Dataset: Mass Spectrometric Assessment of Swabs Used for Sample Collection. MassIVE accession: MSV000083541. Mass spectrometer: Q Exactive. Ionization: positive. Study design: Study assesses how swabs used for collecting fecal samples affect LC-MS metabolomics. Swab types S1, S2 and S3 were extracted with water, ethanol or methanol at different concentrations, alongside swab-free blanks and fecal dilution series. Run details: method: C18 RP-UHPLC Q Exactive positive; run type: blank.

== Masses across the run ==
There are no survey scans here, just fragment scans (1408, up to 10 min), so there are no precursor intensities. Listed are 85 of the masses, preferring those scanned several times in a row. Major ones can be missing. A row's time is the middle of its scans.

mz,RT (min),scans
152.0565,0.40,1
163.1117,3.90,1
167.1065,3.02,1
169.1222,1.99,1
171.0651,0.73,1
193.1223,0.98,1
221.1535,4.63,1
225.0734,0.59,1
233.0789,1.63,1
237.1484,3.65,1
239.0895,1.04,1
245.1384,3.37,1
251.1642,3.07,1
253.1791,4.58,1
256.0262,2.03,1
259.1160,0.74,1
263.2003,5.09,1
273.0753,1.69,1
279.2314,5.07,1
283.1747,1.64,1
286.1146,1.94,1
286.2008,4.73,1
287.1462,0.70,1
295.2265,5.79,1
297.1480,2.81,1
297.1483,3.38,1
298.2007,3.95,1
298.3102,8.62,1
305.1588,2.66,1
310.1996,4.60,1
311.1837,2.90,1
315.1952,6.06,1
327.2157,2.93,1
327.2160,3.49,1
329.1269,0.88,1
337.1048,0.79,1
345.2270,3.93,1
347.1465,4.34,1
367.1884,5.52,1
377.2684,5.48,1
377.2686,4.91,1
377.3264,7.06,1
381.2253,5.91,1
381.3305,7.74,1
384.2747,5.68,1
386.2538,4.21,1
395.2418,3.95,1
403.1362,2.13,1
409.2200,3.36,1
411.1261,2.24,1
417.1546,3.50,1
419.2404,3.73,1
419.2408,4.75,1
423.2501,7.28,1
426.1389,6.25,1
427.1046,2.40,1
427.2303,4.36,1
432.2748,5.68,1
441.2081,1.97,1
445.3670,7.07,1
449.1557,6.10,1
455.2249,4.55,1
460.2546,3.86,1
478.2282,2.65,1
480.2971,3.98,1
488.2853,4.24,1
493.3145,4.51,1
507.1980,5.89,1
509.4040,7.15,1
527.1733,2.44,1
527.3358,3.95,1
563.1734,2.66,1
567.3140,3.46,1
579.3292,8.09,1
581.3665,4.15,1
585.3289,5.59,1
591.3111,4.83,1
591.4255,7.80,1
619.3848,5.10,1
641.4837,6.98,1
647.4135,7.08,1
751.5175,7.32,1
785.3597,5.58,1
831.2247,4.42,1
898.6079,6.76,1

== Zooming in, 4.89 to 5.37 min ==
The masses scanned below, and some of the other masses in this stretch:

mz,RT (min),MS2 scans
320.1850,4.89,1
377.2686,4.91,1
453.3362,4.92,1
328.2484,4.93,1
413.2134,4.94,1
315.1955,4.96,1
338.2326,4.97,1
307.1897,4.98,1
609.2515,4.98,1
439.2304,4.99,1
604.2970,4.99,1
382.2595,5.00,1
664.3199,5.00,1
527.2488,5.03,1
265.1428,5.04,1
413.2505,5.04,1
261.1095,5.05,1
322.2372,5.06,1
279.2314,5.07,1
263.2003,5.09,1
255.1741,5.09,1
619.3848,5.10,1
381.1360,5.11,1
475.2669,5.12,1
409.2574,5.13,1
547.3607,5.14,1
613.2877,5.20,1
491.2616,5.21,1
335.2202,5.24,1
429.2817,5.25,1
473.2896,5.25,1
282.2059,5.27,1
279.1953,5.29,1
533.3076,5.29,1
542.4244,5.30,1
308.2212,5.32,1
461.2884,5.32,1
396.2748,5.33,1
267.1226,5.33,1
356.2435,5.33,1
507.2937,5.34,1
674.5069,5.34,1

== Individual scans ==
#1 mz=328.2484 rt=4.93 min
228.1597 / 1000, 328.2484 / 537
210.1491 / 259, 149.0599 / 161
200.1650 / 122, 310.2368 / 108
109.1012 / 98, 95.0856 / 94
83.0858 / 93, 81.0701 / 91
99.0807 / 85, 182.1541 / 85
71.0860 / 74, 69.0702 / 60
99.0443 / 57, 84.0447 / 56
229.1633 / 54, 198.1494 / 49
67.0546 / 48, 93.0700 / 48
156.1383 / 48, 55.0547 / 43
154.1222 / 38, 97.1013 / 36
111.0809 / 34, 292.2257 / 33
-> The ion is C18H34NO4+. Confidence 0.99.
Annotated peaks: 55.0547 C4H7+ | 67.0546 C5H7+ | 69.0702 C5H9+ | 71.0860 C5H11+ | 81.0701 C6H9+ | 83.0858 C6H11+ | 84.0447 C4H6NO+ | 93.0700 C7H9+ | 95.0856 C7H11+ | 99.0443 C5H7O2+ | 99.0807 C6H11O+ | 109.1012 C8H13+ | 149.0599 C9H9O2+ | 156.1383 C9H18NO+ | 182.1541 C11H20NO+ | 198.1494 C11H20NO2+ | 200.1650 C11H22NO2+ | 210.1491 C12H20NO2+ | 228.1597 C12H22NO3+ | 310.2368 C18H32NO3+ (H2O lost) | 328.2484 C18H34NO4+ precursor

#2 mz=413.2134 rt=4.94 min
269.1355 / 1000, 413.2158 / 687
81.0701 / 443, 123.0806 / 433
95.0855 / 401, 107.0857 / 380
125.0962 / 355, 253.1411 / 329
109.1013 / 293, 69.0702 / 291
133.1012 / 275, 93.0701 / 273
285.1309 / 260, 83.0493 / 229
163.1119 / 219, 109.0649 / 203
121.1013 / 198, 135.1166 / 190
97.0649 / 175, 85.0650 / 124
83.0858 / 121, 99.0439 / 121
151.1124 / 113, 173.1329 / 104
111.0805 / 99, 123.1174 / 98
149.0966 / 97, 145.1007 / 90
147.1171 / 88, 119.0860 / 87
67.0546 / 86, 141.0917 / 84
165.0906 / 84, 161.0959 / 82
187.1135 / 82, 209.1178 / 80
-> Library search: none. Formula candidates: C19H34NaO8+ 0.18. Small ions: 173.1329 C13H17+, 163.1119 C11H15O+, 151.1124 C10H15O+, 149.0966 C10H13O+, 147.1171 C11H15+, 145.1007 C11H13+, 141.0917 C8H13O2+, 135.1166 C10H15+, 133.1012 C10H13+, 123.1174 C9H15+, 119.0860 C9H11+, 111.0805 C7H11O+, 109.1013 C8H13+, 109.0649 C7H9O+, 107.0857 C8H11+, 99.0439 C5H7O2+, 97.0649 C6H9O+, 95.0855 C7H11+, 93.0701 C7H9+, 85.0650 C5H9O+, 83.0858 C6H11+, 83.0493 C5H7O+, 81.0701 C6H9+, 69.0702 C5H9+, 67.0546 C5H7+.

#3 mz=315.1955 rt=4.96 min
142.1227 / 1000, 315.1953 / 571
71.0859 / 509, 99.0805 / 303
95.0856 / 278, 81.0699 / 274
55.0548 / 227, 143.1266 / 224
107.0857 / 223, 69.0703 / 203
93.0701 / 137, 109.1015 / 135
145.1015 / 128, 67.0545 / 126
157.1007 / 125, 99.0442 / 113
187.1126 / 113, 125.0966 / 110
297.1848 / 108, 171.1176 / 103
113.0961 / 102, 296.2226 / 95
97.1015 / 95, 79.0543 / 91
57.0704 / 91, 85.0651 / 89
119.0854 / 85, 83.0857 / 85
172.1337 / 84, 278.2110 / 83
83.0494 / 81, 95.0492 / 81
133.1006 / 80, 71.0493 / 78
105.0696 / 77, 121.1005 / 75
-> C20H27O3+; most likely C20H26O3 as [M+H]+. No structure assigned. Confidence 0.71.
Ranked candidates for C20H26O3 [M+H]+: 44% 4-Oxoretinoic acid, CC(C=CC1=C(C)C(=O)CCC1(C)C)=CC=CC(C)=CC(=O)O | 56% other
Annotated peaks: 55.0548 C4H7+ | 57.0704 C4H9+ | 67.0545 C5H7+ | 69.0703 C5H9+ | 71.0493 C4H7O+ | 71.0859 C5H11+ | 79.0543 C6H7+ | 81.0699 C6H9+ | 83.0494 C5H7O+ | 83.0857 C6H11+ | 85.0651 C5H9O+ | 93.0701 C7H9+ | 95.0492 C6H7O+ | 95.0856 C7H11+ | 97.1015 C7H13+ | 99.0442 C5H7O2+ | 99.0805 C6H11O+ | 105.0696 C8H9+ | 107.0857 C8H11+ | 109.1015 C8H13+ | 113.0961 C7H13O+ | 119.0854 C9H11+ | 133.1006 C10H13+ | 145.1015 C11H13+ | 157.1007 C12H13+ | 171.1176 C13H15+ | 187.1126 C13H15O+ | 297.1848 C20H25O2+ (H2O lost) | 315.1953 C20H27O3+ precursor

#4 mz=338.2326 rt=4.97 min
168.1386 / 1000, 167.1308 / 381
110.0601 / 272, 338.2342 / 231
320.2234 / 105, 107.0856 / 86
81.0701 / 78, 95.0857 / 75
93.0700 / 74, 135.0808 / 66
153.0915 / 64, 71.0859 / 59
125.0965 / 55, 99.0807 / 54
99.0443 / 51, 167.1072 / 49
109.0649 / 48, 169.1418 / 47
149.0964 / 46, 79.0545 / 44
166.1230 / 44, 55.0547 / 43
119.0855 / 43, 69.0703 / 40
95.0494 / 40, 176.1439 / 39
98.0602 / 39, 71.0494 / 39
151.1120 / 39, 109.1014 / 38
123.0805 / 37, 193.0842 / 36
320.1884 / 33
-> The ion is C19H32NO4+. Confidence 0.98.
Annotated peaks: 55.0547 C4H7+ | 69.0703 C5H9+ | 71.0859 C5H11+ | 79.0545 C6H7+ | 81.0701 C6H9+ | 93.0700 C7H9+ | 95.0857 C7H11+ | 99.0443 C5H7O2+ | 99.0807 C6H11O+ | 107.0856 C8H11+ | 109.0649 C7H9O+ | 110.0601 C6H8NO+ | 119.0855 C9H11+ | 149.0964 C10H13O+ | 153.0915 C9H13O2+ | 166.1230 C10H16NO+ | 167.1072 C10H15O2+ | 168.1386 C10H18NO+ | 320.2234 C19H30NO3+ (H2O lost) | 338.2342 C19H32NO4+ precursor

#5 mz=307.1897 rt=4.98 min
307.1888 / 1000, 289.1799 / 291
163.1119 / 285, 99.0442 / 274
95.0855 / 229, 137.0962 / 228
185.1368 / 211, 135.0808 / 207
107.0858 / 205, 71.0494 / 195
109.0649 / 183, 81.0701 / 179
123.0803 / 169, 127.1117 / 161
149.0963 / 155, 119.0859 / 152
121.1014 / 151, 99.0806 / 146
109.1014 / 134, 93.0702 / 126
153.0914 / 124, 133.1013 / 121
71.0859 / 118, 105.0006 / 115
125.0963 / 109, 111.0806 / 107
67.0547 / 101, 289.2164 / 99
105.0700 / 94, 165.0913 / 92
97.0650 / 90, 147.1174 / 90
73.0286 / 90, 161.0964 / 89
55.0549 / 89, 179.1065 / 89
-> The ion is C18H27O4+. Confidence 0.97.
Annotated peaks: 55.0549 C4H7+ | 67.0547 C5H7+ | 71.0494 C4H7O+ | 71.0859 C5H11+ | 73.0286 C3H5O2+ | 81.0701 C6H9+ | 93.0702 C7H9+ | 95.0855 C7H11+ | 97.0650 C6H9O+ | 99.0442 C5H7O2+ | 99.0806 C6H11O+ | 105.0700 C8H9+ | 107.0858 C8H11+ | 109.0649 C7H9O+ | 109.1014 C8H13+ | 111.0806 C7H11O+ | 119.0859 C9H11+ | 127.1117 C8H15O+ | 133.1013 C10H13+ | 137.0962 C9H13O+ | 147.1174 C11H15+ | 149.0963 C10H13O+ | 153.0914 C9H13O2+ | 161.0964 C11H13O+ | 163.1119 C11H15O+ | 165.0913 C10H13O2+ | 179.1065 C11H15O2+ | 289.1799 C18H25O3+ (H2O lost) | 307.1888 C18H27O4+ precursor

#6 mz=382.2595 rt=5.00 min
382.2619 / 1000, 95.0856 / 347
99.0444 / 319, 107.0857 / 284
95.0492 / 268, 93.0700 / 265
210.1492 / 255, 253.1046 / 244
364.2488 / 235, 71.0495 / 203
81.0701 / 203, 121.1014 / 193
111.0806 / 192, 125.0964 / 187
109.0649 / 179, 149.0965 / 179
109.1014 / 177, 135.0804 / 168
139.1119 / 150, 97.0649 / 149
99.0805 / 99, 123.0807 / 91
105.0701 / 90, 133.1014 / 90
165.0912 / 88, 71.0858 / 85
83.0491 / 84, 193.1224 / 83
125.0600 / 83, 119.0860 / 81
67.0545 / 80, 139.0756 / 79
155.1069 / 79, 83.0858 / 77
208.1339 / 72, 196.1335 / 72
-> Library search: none. Formula candidates: C21H36NO5+ 0.82. If C21H36NO5+: assigned ions: 364.2488 C21H34NO4+, 210.1492 C12H20NO2+, 208.1339 C12H18NO2+, 196.1335 C11H18NO2+, 193.1224 C12H17O2+, 165.0912 C10H13O2+, 155.1069 C9H15O2+, 149.0965 C10H13O+, 139.1119 C9H15O+, 139.0756 C8H11O2+, 133.1014 C10H13+, 125.0600 C7H9O2+, 119.0860 C9H11+, 111.0806 C7H11O+, 109.1014 C8H13+, 109.0649 C7H9O+, 107.0857 C8H11+, 105.0701 C8H9+, 99.0805 C6H11O+, 99.0444 C5H7O2+, 97.0649 C6H9O+, 95.0856 C7H11+, 95.0492 C6H7O+, 93.0700 C7H9+, 83.0858 C6H11+, 83.0491 C5H7O+, 81.0701 C6H9+, 71.0858 C5H11+, 71.0495 C4H7O+, 67.0545 C5H7+. Mass differences fit H2O to 364.2488.

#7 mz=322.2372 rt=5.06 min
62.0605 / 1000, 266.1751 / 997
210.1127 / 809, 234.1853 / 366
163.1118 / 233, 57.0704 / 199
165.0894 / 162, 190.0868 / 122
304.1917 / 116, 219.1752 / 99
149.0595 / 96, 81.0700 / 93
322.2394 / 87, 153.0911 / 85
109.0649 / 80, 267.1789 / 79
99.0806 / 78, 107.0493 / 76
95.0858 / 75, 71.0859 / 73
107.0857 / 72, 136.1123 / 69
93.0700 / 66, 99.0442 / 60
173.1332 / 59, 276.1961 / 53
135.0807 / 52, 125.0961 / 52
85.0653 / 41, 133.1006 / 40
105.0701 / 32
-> C19H32NO3+; most likely C19H31NO3 as [M+H]+. No structure assigned. Confidence 0.94.
Ranked candidates for C19H31NO3 [M+H]+: 40% CC(C)(C)c1cc(CCC(=O)NCCO)cc(C(C)(C)C)c1O | 5% CC(C)(C)c1cc(CCC(=O)OCCN)cc(C(C)(C)C)c1O (in silico) | 55% other
Annotated peaks: 57.0704 C4H9+ | 62.0605 C2H8NO+ | 71.0859 C5H11+ | 81.0700 C6H9+ | 85.0653 C5H9O+ | 93.0700 C7H9+ | 95.0858 C7H11+ | 99.0442 C5H7O2+ | 99.0806 C6H11O+ | 107.0493 C7H7O+ | 107.0857 C8H11+ | 109.0649 C7H9O+ | 133.1006 C10H13+ | 136.1123 C9H14N+ | 149.0595 C9H9O2+ | 153.0911 C9H13O2+ | 163.1118 C11H15O+ | 173.1332 C13H17+ | 210.1127 C11H16NO3+ | 219.1752 C15H23O+ | 234.1853 C15H24NO+ (C4H8O2 lost) | 266.1751 C15H24NO3+ (C4H8 lost) | 276.1961 C17H26NO2+ (C2H6O lost) | 322.2394 C19H32NO3+ precursor

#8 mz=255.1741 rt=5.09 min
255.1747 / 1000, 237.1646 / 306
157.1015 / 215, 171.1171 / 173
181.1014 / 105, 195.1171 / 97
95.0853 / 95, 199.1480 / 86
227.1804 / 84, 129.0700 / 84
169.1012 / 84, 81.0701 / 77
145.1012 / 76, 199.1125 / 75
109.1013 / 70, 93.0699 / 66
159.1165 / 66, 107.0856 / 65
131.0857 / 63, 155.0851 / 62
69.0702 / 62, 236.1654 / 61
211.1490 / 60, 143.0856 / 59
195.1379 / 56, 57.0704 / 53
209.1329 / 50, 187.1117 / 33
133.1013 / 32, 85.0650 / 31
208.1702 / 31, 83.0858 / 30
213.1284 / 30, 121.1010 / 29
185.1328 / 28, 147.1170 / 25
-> The ion is C18H23O+. Confidence 1.00.
Annotated peaks: 57.0704 C4H9+ | 69.0702 C5H9+ | 81.0701 C6H9+ | 83.0858 C6H11+ | 85.0650 C5H9O+ | 93.0699 C7H9+ | 95.0853 C7H11+ | 107.0856 C8H11+ | 109.1013 C8H13+ | 129.0700 C10H9+ | 131.0857 C10H11+ | 133.1013 C10H13+ | 143.0856 C11H11+ | 145.1012 C11H13+ | 147.1170 C11H15+ | 155.0851 C12H11+ | 157.1015 C12H13+ (C6H10O lost) | 159.1165 C12H15+ (C6H8O lost) | 169.1012 C13H13+ (C5H10O lost) | 171.1171 C13H15+ (C5H8O lost) | 181.1014 C14H13+ (C4H10O lost) | 185.1328 C14H17+ (C4H6O lost) | 187.1117 C13H15O+ (C5H8 lost) | 195.1171 C15H15+ (C3H8O lost) | 199.1125 C14H15O+ (C4H8 lost) | 199.1480 C15H19+ (C3H4O lost) | 209.1329 C16H17+ (C2H6O lost) | 211.1490 C16H19+ (C2H4O lost) | 213.1284 C15H17O+ (C3H6 lost) | 227.1804 C17H23+ (CO lost) | 237.1646 C18H21+ (H2O lost) | 255.1747 C18H23O+ precursor

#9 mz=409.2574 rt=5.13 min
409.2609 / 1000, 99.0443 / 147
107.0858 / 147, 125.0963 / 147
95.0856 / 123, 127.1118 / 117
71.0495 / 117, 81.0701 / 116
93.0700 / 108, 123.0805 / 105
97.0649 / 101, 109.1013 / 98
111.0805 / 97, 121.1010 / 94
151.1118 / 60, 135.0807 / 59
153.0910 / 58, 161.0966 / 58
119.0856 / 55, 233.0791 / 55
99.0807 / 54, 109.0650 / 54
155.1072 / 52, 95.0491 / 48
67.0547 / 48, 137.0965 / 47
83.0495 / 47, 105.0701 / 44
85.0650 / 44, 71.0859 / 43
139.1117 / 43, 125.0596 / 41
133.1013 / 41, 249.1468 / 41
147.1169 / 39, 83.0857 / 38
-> The ion is C23H37O6+. This ion alone may not settle the call. Confidence 0.92.
Annotated peaks: 67.0547 C5H7+ | 71.0495 C4H7O+ | 71.0859 C5H11+ | 81.0701 C6H9+ | 83.0495 C5H7O+ | 83.0857 C6H11+ | 85.0650 C5H9O+ | 93.0700 C7H9+ | 95.0491 C6H7O+ | 95.0856 C7H11+ | 97.0649 C6H9O+ | 99.0443 C5H7O2+ | 99.0807 C6H11O+ | 105.0701 C8H9+ | 107.0858 C8H11+ | 109.0650 C7H9O+ | 109.1013 C8H13+ | 111.0805 C7H11O+ | 119.0856 C9H11+ | 125.0596 C7H9O2+ | 127.1118 C8H15O+ | 133.1013 C10H13+ | 137.0965 C9H13O+ | 139.1117 C9H15O+ | 147.1169 C11H15+ | 151.1118 C10H15O+ | 153.0910 C9H13O2+ | 155.1072 C9H15O2+ | 161.0966 C11H13O+ | 409.2609 C23H37O6+ precursor

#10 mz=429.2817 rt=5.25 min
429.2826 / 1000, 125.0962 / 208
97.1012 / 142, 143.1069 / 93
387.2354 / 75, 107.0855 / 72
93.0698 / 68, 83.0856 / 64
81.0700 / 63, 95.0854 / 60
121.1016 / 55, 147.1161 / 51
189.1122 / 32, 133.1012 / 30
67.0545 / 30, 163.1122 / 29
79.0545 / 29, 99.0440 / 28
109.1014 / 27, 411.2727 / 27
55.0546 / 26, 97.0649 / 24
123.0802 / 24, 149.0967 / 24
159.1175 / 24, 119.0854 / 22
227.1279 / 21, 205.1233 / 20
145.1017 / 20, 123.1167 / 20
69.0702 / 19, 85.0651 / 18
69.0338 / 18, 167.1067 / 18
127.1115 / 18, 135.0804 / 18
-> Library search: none. No formula scored well. Mass differences fit H2O to 411.2727, C3H6 to 387.2354. Small ions: 163.1122 C11H15O+, 159.1175 C12H15+, 149.0967 C10H13O+, 145.1017 C11H13+, 143.1069 C8H15O2+, 133.1012 C10H13+, 127.1115 C8H15O+, 123.1167 C9H15+, 119.0854 C9H11+, 109.1014 C8H13+, 107.0855 C8H11+, 99.0440 C5H7O2+, 97.1012 C7H13+, 97.0649 C6H9O+, 95.0854 C7H11+, 93.0698 C7H9+, 85.0651 C5H9O+, 83.0856 C6H11+, 81.0700 C6H9+, 79.0545 C6H7+, 69.0702 C5H9+, 69.0338 C4H5O+, 67.0545 C5H7+, 55.0546 C4H7+.

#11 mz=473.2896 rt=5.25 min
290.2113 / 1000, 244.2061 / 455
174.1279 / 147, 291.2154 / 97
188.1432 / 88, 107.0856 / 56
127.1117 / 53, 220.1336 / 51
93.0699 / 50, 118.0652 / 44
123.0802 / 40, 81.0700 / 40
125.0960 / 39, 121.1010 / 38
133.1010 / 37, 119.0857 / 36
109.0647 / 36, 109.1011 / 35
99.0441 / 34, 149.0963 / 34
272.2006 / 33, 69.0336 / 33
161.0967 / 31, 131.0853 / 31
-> Best ion formula, uncertain: C28H41O6+. The call may need more than this one scan.

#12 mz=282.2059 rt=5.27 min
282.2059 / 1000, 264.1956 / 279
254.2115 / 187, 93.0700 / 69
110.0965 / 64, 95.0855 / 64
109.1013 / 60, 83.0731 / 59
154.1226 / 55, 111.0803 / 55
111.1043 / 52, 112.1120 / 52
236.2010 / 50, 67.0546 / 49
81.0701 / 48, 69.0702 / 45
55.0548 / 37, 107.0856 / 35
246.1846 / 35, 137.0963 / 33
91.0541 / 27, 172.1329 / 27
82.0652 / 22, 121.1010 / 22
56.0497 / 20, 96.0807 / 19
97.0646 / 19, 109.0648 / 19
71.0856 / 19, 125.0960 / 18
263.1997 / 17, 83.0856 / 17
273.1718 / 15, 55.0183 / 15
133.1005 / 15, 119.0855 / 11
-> The ion is C16H28NO3+. Confidence 1.00.
Annotated peaks: 55.0183 C3H3O+ | 55.0548 C4H7+ | 56.0497 C3H6N+ | 67.0546 C5H7+ | 69.0702 C5H9+ | 71.0856 C5H11+ | 81.0701 C6H9+ | 82.0652 C5H8N+ | 83.0856 C6H11+ | 91.0541 C7H7+ | 93.0700 C7H9+ | 95.0855 C7H11+ | 96.0807 C6H10N+ | 97.0646 C6H9O+ | 107.0856 C8H11+ | 109.0648 C7H9O+ | 109.1013 C8H13+ | 110.0965 C7H12N+ | 111.0803 C7H11O+ | 112.1120 C7H14N+ | 133.1005 C10H13+ | 137.0963 C9H13O+ | 154.1226 C9H16NO+ | 172.1329 C9H18NO2+ | 236.2010 C15H26NO+ (CH2O2 lost) | 246.1846 C16H24NO+ (2 H2O lost) | 254.2115 C15H28NO2+ (CO lost) | 264.1956 C16H26NO2+ (H2O lost) | 282.2059 C16H28NO3+ precursor

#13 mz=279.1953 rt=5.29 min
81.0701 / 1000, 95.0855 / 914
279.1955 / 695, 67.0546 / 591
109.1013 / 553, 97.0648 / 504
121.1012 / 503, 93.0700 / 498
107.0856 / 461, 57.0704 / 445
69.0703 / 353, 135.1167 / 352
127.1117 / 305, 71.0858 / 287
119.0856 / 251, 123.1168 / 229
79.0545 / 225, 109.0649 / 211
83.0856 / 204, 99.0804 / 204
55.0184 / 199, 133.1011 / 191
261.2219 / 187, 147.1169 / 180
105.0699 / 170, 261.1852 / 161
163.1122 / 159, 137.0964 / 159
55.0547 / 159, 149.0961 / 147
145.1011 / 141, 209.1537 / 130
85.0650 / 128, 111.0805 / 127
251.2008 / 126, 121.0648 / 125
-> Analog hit: FA 18:3;O | [M+H]+ | delta -16.0313 | -CH4. Ion C17H27O3+, neutral C17H26O3. The scaffold is a hypothesis.
Annotated peaks: 55.0184 C3H3O+ | 55.0547 C4H7+ | 57.0704 C4H9+ | 67.0546 C5H7+ | 69.0703 C5H9+ | 71.0858 C5H11+ | 79.0545 C6H7+ | 81.0701 C6H9+ | 83.0856 C6H11+ | 93.0700 C7H9+ | 95.0855 C7H11+ | 97.0648 C6H9O+ | 99.0804 C6H11O+ | 105.0699 C8H9+ | 107.0856 C8H11+ | 109.0649 C7H9O+ | 109.1013 C8H13+ | 119.0856 C9H11+ | 121.0648 C8H9O+ | 123.1168 C9H15+ | 133.1011 C10H13+ | 135.1167 C10H15+ | 137.0964 C9H13O+ | 145.1011 C11H13+ | 147.1169 C11H15+ | 149.0961 C10H13O+ | 163.1122 C11H15O+ | 261.1852 C17H25O2+ (H2O lost) | 279.1955 C17H27O3+ precursor

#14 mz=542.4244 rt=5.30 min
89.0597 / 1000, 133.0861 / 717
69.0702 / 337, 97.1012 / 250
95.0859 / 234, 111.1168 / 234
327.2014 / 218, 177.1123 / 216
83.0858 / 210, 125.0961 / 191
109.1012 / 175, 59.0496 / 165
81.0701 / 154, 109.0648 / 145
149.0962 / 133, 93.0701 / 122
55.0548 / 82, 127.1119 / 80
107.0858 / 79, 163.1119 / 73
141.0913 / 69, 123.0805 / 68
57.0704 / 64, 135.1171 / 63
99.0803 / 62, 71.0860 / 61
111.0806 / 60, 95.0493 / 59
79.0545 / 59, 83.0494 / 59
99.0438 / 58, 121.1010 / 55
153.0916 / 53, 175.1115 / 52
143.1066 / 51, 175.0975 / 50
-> C27H60NO9+; most likely C27H56O9 as [M+NH4]+. No structure assigned. Confidence 0.93.
Ranked candidates for C27H56O9 [M+NH4]+: 9% CCCCCCCCCCCC(O)COCCOCCOCCOCCOCCOCCOCCO (in silico) | 5% CCCCCCCCCCCCOCOCCOCCOCCOCCOCCOCCOCCO | 86% other
Annotated peaks: 55.0548 C4H7+ | 57.0704 C4H9+ | 59.0496 C3H7O+ | 69.0702 C5H9+ | 71.0860 C5H11+ | 79.0545 C6H7+ | 81.0701 C6H9+ | 83.0494 C5H7O+ | 83.0858 C6H11+ | 89.0597 C4H9O2+ | 93.0701 C7H9+ | 95.0493 C6H7O+ | 95.0859 C7H11+ | 97.1012 C7H13+ | 99.0438 C5H7O2+ | 99.0803 C6H11O+ | 107.0858 C8H11+ | 109.0648 C7H9O+ | 109.1012 C8H13+ | 111.0806 C7H11O+ | 111.1168 C8H15+ | 127.1119 C8H15O+ | 133.0861 C6H13O3+ | 135.1171 C10H15+ | 141.0913 C8H13O2+ | 143.1066 C8H15O2+ | 149.0962 C10H13O+ | 153.0916 C9H13O2+ | 163.1119 C11H15O+ | 175.0975 C8H15O4+ | 175.1115 C12H15O+ | 177.1123 C8H17O4+ | 327.2014 C14H31O8+

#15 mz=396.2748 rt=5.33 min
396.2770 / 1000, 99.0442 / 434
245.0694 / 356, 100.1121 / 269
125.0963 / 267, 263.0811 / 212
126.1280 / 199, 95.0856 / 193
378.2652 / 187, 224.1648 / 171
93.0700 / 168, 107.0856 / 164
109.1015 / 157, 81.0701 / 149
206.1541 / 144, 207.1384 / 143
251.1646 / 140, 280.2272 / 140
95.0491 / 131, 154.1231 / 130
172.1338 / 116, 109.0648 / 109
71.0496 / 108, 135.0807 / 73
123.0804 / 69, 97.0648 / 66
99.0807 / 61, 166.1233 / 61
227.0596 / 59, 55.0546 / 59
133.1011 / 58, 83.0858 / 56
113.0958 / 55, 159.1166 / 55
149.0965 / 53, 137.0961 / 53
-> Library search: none. No formula scored well. Mass differences fit H2O to 378.2652. Small ions: 172.1338 C9H18NO2+, 166.1233 C10H16NO+, 159.1166 C12H15+, 154.1231 C9H16NO+, 149.0965 C10H13O+, 137.0961 C9H13O+, 133.1011 C10H13+, 126.1280 C8H16N+, 109.1015 C8H13+, 109.0648 C7H9O+, 107.0856 C8H11+, 100.1121 C6H14N+, 99.0807 C6H11O+, 99.0442 C5H7O2+, 97.0648 C6H9O+, 95.0856 C7H11+, 95.0491 C6H7O+, 93.0700 C7H9+, 83.0858 C6H11+, 81.0701 C6H9+, 71.0496 C4H7O+, 55.0546 C4H7+.

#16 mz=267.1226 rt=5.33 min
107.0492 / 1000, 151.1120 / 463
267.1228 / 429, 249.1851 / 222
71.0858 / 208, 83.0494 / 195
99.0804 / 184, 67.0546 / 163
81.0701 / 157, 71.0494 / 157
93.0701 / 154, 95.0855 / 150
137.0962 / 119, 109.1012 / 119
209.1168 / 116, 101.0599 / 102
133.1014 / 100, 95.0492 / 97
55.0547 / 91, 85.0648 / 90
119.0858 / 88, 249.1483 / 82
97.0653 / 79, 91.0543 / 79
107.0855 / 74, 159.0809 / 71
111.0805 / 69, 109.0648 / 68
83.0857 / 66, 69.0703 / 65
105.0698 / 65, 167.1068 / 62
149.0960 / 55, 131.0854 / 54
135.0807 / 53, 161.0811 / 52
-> The ion is C14H19O5+. Confidence 0.99.
Annotated peaks: 55.0547 C4H7+ | 67.0546 C5H7+ | 69.0703 C5H9+ | 71.0494 C4H7O+ | 71.0858 C5H11+ | 81.0701 C6H9+ | 83.0494 C5H7O+ | 83.0857 C6H11+ | 85.0648 C5H9O+ | 91.0543 C7H7+ | 93.0701 C7H9+ | 95.0492 C6H7O+ | 95.0855 C7H11+ | 97.0653 C6H9O+ | 99.0804 C6H11O+ | 101.0599 C5H9O2+ | 105.0698 C8H9+ | 107.0492 C7H7O+ | 107.0855 C8H11+ | 109.0648 C7H9O+ | 109.1012 C8H13+ | 111.0805 C7H11O+ | 119.0858 C9H11+ | 131.0854 C10H11+ | 133.1014 C10H13+ | 137.0962 C9H13O+ | 149.0960 C10H13O+ | 151.1120 C10H15O+ | 159.0809 C11H11O+ | 161.0811 C7H13O4+ | 167.1068 C10H15O2+ | 209.1168 C12H17O3+ (C2H2O2 lost) | 267.1228 C14H19O5+ precursor

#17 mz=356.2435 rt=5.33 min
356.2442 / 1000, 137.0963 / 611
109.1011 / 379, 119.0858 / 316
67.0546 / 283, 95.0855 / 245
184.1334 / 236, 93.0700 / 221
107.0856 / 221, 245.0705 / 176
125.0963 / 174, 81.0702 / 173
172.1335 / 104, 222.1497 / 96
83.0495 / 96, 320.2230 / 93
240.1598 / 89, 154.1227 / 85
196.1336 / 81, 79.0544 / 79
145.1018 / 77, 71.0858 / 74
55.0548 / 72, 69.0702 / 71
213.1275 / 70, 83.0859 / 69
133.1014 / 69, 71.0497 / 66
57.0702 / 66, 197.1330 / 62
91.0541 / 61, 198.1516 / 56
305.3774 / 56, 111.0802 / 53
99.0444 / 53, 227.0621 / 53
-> Best ion formula, uncertain: C19H34NO5+. Confidence 0.79.
Annotated peaks: 55.0548 C4H7+ | 57.0702 C4H9+ | 67.0546 C5H7+ | 69.0702 C5H9+ | 71.0497 C4H7O+ | 71.0858 C5H11+ | 79.0544 C6H7+ | 81.0702 C6H9+ | 83.0495 C5H7O+ | 83.0859 C6H11+ | 91.0541 C7H7+ | 93.0700 C7H9+ | 95.0855 C7H11+ | 99.0444 C5H7O2+ | 107.0856 C8H11+ | 109.1011 C8H13+ | 111.0802 C7H11O+ | 119.0858 C9H11+ | 133.1014 C10H13+ | 137.0963 C9H13O+ | 145.1018 C11H13+ | 154.1227 C9H16NO+ | 172.1335 C9H18NO2+ | 184.1334 C10H18NO2+ | 196.1336 C11H18NO2+ | 222.1497 C13H20NO2+ | 240.1598 C13H22NO3+ | 320.2230 C19H30NO3+ (2 H2O lost) | 356.2442 C19H34NO5+ precursor

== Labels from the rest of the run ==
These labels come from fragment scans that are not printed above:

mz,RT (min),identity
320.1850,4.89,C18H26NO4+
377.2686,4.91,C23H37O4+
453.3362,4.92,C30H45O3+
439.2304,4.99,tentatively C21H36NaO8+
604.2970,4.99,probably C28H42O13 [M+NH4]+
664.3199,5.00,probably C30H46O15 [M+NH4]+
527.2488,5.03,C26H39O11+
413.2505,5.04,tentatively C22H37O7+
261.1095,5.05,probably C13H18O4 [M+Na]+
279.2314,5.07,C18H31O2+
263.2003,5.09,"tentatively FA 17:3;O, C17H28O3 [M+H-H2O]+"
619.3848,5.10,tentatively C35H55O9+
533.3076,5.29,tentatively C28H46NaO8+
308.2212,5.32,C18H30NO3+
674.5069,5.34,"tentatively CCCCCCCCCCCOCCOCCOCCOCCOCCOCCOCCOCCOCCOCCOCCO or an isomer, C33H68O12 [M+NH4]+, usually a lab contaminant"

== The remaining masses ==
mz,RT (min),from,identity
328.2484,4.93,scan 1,C18H34NO4+
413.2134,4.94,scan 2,unlabelled
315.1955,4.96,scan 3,probably C20H26O3 [M+H]+
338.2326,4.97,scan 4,C19H32NO4+
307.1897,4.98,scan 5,C18H27O4+
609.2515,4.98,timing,probably [M+Na]+ of the molecule that gives 604.2970 (C28H42O13)
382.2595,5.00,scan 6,unlabelled
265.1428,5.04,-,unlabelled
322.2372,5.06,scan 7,probably C19H31NO3 [M+H]+
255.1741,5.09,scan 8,C18H23O+
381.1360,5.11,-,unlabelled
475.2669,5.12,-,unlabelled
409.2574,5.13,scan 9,probably C23H37O6+
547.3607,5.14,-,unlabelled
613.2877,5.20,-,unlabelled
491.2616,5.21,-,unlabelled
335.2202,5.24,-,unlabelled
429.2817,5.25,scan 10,unlabelled
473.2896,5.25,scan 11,tentatively C28H41O6+
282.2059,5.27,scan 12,C16H28NO3+
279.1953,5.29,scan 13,probably C17H26O3 [M+H]+
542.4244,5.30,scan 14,probably C27H56O9 [M+NH4]+
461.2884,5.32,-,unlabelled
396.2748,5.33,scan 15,unlabelled
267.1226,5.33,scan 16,C14H19O5+
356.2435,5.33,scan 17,tentatively C19H34NO5+
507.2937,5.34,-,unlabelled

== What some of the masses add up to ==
- At 4.99 min, 2 masses probably come from one molecule, C28H42O13: 604.2970 [M+NH4]+ and 609.2515 [M+Na]+.